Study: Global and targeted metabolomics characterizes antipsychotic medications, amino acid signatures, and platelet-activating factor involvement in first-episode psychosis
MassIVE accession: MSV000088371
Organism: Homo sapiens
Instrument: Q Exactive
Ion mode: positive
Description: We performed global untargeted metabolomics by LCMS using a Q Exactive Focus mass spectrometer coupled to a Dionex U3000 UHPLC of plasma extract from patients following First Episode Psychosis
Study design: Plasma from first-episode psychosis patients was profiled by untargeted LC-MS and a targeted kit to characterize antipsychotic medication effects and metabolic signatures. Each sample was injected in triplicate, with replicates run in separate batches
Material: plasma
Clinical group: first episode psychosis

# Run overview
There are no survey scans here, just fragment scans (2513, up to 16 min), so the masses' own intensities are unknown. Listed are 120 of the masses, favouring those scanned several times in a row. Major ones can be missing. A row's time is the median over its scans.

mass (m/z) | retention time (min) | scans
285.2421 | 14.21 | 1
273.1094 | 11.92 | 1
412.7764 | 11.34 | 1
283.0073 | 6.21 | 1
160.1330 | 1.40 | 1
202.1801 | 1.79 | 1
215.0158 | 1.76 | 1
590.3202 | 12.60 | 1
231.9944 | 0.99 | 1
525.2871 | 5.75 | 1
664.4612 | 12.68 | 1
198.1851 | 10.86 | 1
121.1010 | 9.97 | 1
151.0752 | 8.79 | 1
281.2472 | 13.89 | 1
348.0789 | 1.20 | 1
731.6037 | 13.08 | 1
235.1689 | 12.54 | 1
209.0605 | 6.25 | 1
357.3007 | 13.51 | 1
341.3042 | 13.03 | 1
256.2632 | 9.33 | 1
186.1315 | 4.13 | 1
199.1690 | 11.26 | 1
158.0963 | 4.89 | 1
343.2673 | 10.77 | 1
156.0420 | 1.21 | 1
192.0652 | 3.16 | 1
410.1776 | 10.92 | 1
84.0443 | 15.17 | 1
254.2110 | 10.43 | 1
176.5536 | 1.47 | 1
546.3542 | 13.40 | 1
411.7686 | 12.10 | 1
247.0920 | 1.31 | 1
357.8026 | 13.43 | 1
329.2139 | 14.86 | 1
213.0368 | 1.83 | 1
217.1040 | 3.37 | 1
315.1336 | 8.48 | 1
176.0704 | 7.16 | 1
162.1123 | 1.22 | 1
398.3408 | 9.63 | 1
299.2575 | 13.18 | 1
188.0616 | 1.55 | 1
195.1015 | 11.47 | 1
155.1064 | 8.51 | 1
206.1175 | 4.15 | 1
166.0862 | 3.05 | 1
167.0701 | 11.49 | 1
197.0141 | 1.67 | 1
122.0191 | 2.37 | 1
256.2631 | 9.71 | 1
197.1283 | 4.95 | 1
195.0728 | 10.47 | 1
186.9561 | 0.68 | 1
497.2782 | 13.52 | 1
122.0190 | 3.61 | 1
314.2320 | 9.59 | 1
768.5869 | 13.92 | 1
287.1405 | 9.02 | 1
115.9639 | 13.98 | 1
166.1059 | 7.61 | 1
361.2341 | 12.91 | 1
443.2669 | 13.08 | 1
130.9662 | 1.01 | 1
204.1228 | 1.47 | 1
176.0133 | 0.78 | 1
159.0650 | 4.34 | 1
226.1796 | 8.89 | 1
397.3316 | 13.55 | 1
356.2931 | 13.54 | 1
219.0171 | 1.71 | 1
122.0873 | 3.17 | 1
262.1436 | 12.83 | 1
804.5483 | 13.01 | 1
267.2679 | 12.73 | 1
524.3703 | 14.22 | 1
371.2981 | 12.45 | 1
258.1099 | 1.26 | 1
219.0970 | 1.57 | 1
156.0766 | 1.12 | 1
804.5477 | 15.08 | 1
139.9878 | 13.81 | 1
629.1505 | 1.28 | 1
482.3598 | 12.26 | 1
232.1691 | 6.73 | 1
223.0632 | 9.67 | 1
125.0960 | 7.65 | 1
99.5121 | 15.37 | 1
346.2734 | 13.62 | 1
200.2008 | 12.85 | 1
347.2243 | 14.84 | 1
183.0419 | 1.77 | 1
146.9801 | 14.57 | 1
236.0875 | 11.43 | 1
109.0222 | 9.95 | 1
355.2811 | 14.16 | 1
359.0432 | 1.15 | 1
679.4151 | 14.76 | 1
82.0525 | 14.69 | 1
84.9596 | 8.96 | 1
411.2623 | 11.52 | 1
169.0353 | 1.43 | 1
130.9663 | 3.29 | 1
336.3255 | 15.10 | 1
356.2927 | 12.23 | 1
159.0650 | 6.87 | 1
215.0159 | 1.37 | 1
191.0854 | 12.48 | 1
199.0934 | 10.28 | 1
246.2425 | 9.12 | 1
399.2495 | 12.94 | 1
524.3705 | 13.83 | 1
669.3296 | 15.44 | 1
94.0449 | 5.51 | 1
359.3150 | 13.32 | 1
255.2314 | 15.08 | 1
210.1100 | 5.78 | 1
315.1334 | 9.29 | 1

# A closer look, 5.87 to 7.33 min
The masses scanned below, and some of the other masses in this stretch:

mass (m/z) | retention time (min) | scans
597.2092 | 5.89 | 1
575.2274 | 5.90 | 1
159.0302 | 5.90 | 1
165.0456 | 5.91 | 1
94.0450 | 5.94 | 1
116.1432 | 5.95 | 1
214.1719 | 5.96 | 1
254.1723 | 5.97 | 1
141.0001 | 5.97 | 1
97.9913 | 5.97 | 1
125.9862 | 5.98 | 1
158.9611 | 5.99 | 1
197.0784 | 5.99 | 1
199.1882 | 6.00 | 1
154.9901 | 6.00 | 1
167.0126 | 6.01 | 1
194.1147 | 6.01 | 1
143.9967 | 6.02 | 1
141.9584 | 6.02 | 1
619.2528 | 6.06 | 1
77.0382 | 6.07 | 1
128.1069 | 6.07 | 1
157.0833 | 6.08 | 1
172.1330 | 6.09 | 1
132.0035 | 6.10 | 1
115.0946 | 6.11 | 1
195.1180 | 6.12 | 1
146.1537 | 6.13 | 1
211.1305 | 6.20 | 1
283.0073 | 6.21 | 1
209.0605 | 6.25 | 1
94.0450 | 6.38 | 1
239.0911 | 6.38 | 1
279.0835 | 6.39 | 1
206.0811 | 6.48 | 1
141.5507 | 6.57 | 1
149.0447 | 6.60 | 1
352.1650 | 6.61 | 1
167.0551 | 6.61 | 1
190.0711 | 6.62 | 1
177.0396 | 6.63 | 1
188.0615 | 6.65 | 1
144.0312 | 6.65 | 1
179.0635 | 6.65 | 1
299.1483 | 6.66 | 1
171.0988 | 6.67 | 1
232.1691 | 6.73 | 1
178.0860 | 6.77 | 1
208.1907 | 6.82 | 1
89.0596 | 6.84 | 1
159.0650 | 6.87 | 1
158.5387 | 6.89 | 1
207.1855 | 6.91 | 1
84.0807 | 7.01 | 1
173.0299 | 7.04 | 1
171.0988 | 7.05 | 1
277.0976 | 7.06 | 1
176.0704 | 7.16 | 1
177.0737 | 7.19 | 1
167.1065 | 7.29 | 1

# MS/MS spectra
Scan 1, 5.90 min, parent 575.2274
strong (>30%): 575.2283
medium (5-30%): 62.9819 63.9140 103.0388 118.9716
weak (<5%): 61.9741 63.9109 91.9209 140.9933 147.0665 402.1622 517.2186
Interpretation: Low-mass fragments fit 147.0665 C7H7N4+, 103.0388 C4H7O3+.

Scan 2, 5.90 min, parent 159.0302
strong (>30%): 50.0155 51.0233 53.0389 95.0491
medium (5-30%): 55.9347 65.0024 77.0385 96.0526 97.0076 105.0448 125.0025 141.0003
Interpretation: The ion is C6H8NO2S+. Class: Benzene and substituted derivatives. What was isolated is the M+1 isotope of that ion.

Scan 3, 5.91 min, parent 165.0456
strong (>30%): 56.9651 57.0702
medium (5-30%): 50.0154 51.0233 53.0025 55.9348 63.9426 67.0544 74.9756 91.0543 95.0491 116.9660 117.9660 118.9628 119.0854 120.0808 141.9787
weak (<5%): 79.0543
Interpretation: Low-mass fragments fit 91.0543 C7H7+, 51.0233 C4H3+.

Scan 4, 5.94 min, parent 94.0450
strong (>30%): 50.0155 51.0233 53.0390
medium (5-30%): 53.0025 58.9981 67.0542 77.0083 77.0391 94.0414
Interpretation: Unknown.

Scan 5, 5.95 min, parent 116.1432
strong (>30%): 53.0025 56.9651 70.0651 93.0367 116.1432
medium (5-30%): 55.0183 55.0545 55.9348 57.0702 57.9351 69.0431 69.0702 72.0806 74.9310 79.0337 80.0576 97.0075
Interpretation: Neutral losses: C3H9N to 57.0702. Low-mass fragments fit 72.0806 C4H10N+, 57.0702 C4H9+.

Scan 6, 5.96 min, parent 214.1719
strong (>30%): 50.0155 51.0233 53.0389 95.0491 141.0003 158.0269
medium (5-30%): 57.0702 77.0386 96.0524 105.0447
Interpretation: No annotation.

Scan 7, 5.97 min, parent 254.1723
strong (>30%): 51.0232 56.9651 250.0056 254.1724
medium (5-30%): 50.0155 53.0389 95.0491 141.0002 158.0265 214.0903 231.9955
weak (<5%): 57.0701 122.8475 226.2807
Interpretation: Low-mass fragments fit 53.0389 C4H5+, 51.0232 C4H3+.

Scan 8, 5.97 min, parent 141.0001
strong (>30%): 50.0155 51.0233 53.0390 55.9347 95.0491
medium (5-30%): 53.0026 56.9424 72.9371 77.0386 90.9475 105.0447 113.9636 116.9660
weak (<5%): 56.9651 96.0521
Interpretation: Peaks explained: 53.0390 C4H5+, 51.0233 C4H3+. The ion is C6H5O2S+. Class: Benzene and substituted derivatives.

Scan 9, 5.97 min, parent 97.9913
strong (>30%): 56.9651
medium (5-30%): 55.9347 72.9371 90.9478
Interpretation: Likely inorganic or metal-containing ion.

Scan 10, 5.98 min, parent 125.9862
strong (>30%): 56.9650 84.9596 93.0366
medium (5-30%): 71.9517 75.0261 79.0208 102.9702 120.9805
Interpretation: Likely inorganic or metal-containing ion.

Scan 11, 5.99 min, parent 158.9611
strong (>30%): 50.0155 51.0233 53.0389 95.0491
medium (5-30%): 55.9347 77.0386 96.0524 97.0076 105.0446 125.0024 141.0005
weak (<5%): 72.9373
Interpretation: Not annotated.

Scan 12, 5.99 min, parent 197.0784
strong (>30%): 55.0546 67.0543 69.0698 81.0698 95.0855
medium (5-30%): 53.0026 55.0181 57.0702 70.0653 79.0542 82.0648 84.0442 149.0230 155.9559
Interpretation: Fragments: 69.0698 C5H9+, 67.0543 C5H7+, 55.0546 C4H7+. Tentative composition C8H14NaO4+.
Ranked candidates for C8H14O4 [M+Na]+:
  Suberic acid, O=C(O)CCCCCCC(=O)O (20%)
  not listed (80%)

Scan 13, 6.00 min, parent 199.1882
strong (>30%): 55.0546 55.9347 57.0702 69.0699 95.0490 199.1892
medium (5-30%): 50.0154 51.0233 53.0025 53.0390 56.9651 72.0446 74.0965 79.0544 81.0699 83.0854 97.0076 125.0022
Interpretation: Low-mass fragments fit 74.0965 C4H12N+.

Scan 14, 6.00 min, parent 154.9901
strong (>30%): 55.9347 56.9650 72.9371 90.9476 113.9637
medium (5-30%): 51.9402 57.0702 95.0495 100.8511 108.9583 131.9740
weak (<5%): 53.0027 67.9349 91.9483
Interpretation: Likely inorganic or metal-containing ion.

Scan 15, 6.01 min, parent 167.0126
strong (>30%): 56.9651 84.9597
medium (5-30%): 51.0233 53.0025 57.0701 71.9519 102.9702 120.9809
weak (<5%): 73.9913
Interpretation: Likely inorganic or metal-containing ion.

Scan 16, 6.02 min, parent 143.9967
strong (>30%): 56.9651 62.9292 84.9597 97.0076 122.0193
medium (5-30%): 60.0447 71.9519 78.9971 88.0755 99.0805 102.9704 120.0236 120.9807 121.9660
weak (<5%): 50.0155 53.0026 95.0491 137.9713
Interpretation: Likely inorganic or metal-containing ion. This scan alone may not settle the call.

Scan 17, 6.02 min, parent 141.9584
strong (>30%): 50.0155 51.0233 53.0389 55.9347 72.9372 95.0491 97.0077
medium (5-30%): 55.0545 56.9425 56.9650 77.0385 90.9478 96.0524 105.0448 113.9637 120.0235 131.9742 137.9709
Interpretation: Reads as iron adduct ion (FeC3H4NO2+).

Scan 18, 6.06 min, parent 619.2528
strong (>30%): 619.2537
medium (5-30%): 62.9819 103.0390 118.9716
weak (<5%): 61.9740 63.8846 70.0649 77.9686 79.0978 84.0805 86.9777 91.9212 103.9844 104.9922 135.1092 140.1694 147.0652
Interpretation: Low-mass fragments fit 147.0652 C6H11O4+, 103.0390 C4H7O3+, 84.0805 C5H10N+, 70.0649 C4H8N+. Commonly read as 70.0649 (proline immonium), though other structures fit.

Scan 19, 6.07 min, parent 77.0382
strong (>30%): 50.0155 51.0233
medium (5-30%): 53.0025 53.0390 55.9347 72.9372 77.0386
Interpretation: Tentatively Phenol, Oc1ccccc1 (C6H6O, [M+H-H2O]+).
Ranked candidates for C6H6O [M+H-H2O]+:
  Phenol, Oc1ccccc1 (68%)
  not listed (32%)

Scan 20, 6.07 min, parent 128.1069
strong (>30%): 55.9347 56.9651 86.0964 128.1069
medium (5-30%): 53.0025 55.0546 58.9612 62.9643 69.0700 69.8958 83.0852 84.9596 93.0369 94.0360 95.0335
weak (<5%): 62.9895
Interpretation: Fragments: 86.0964 C5H12N+, 55.0546 C4H7+. Ion C7H14NO+, likely [M+H]+ of C7H13NO; structure open.

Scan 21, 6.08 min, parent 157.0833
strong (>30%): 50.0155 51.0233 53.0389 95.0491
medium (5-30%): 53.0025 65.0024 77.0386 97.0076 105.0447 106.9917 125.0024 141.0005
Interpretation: Tentative composition C6H14NaO3+. The call may need more than this one scan.

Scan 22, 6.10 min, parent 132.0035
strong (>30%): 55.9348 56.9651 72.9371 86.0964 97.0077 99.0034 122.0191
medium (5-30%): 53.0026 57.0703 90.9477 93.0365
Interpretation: Unknown.

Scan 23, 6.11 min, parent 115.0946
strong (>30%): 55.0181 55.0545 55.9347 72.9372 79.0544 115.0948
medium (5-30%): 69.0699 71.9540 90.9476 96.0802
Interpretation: The ion is C6H12NO+. What was isolated is the M+1 isotope of that ion.

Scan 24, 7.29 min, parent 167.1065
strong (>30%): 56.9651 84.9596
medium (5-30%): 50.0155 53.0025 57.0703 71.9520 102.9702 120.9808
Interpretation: Fragment formulas: 57.0703 C4H9+, 53.0025 C3HO+. Tentative composition C10H15O2+. Much of the strong signal is not assigned to this ion.

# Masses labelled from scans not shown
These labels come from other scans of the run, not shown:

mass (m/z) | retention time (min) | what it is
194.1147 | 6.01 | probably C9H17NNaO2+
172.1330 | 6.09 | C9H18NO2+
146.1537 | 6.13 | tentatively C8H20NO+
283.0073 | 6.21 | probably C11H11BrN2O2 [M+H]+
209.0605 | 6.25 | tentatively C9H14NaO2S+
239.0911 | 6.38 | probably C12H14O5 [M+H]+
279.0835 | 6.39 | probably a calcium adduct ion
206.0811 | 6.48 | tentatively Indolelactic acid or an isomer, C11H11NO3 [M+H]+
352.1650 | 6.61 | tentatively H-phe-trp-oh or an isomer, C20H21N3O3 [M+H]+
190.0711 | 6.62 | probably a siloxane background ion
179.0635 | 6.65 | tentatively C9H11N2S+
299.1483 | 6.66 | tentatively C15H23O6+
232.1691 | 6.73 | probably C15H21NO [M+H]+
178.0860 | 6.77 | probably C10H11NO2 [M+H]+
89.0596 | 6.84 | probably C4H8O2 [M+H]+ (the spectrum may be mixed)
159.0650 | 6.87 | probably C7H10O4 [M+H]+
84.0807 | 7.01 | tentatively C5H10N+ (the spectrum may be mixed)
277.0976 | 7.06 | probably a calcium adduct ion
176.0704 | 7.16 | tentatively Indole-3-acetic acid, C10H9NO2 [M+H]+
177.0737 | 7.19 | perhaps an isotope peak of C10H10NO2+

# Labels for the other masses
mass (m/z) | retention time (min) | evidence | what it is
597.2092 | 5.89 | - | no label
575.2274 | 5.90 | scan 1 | no label
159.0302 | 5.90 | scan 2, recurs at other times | perhaps an isotope peak of C6H8NO2S+ (perhaps background, or a peak's tail)
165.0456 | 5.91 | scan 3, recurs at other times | no label (perhaps background, or a peak's tail)
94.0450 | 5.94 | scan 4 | no label
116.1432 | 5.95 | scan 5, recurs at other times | no label (perhaps background, or a peak's tail)
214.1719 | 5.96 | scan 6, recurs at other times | no label (perhaps background, or a peak's tail)
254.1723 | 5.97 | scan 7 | no label
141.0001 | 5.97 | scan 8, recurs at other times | C6H5O2S+ (perhaps background, or a peak's tail)
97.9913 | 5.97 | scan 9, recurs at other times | probably an inorganic or metal-containing ion (perhaps background, or a peak's tail)
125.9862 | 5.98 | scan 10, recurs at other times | probably an inorganic or metal-containing ion (perhaps background, or a peak's tail)
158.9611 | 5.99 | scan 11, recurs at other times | no label (perhaps background, or a peak's tail)
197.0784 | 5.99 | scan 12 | tentatively C8H14NaO4+
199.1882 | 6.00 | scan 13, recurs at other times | no label (perhaps background, or a peak's tail)
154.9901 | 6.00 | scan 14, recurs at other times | probably an inorganic or metal-containing ion (perhaps background, or a peak's tail)
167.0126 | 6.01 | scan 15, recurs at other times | probably an inorganic or metal-containing ion (perhaps background, or a peak's tail)
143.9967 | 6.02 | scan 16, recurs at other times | probably an inorganic or metal-containing ion (perhaps background, or a peak's tail)
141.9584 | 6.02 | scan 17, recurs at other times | probably an iron adduct ion (perhaps background, or a peak's tail)
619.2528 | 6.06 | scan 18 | no label
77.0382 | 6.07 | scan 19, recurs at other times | tentatively Phenol, C6H6O [M+H-H2O]+ (perhaps background, or a peak's tail)
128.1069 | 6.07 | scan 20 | probably C7H13NO [M+H]+
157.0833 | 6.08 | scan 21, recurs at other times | tentatively C6H14NaO3+ (perhaps background, or a peak's tail)
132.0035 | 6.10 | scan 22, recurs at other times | no label (perhaps background, or a peak's tail)
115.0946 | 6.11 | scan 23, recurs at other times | perhaps an isotope peak of C6H12NO+ (perhaps background, or a peak's tail)
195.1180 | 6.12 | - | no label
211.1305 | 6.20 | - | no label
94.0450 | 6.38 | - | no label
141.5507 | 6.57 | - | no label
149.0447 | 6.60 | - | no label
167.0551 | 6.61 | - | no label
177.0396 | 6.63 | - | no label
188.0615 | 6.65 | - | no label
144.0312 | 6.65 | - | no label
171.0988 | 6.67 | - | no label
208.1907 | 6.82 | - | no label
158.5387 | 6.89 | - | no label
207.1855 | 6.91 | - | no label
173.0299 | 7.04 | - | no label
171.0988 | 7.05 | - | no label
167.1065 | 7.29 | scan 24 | tentatively C10H15O2+ (the spectrum may be mixed)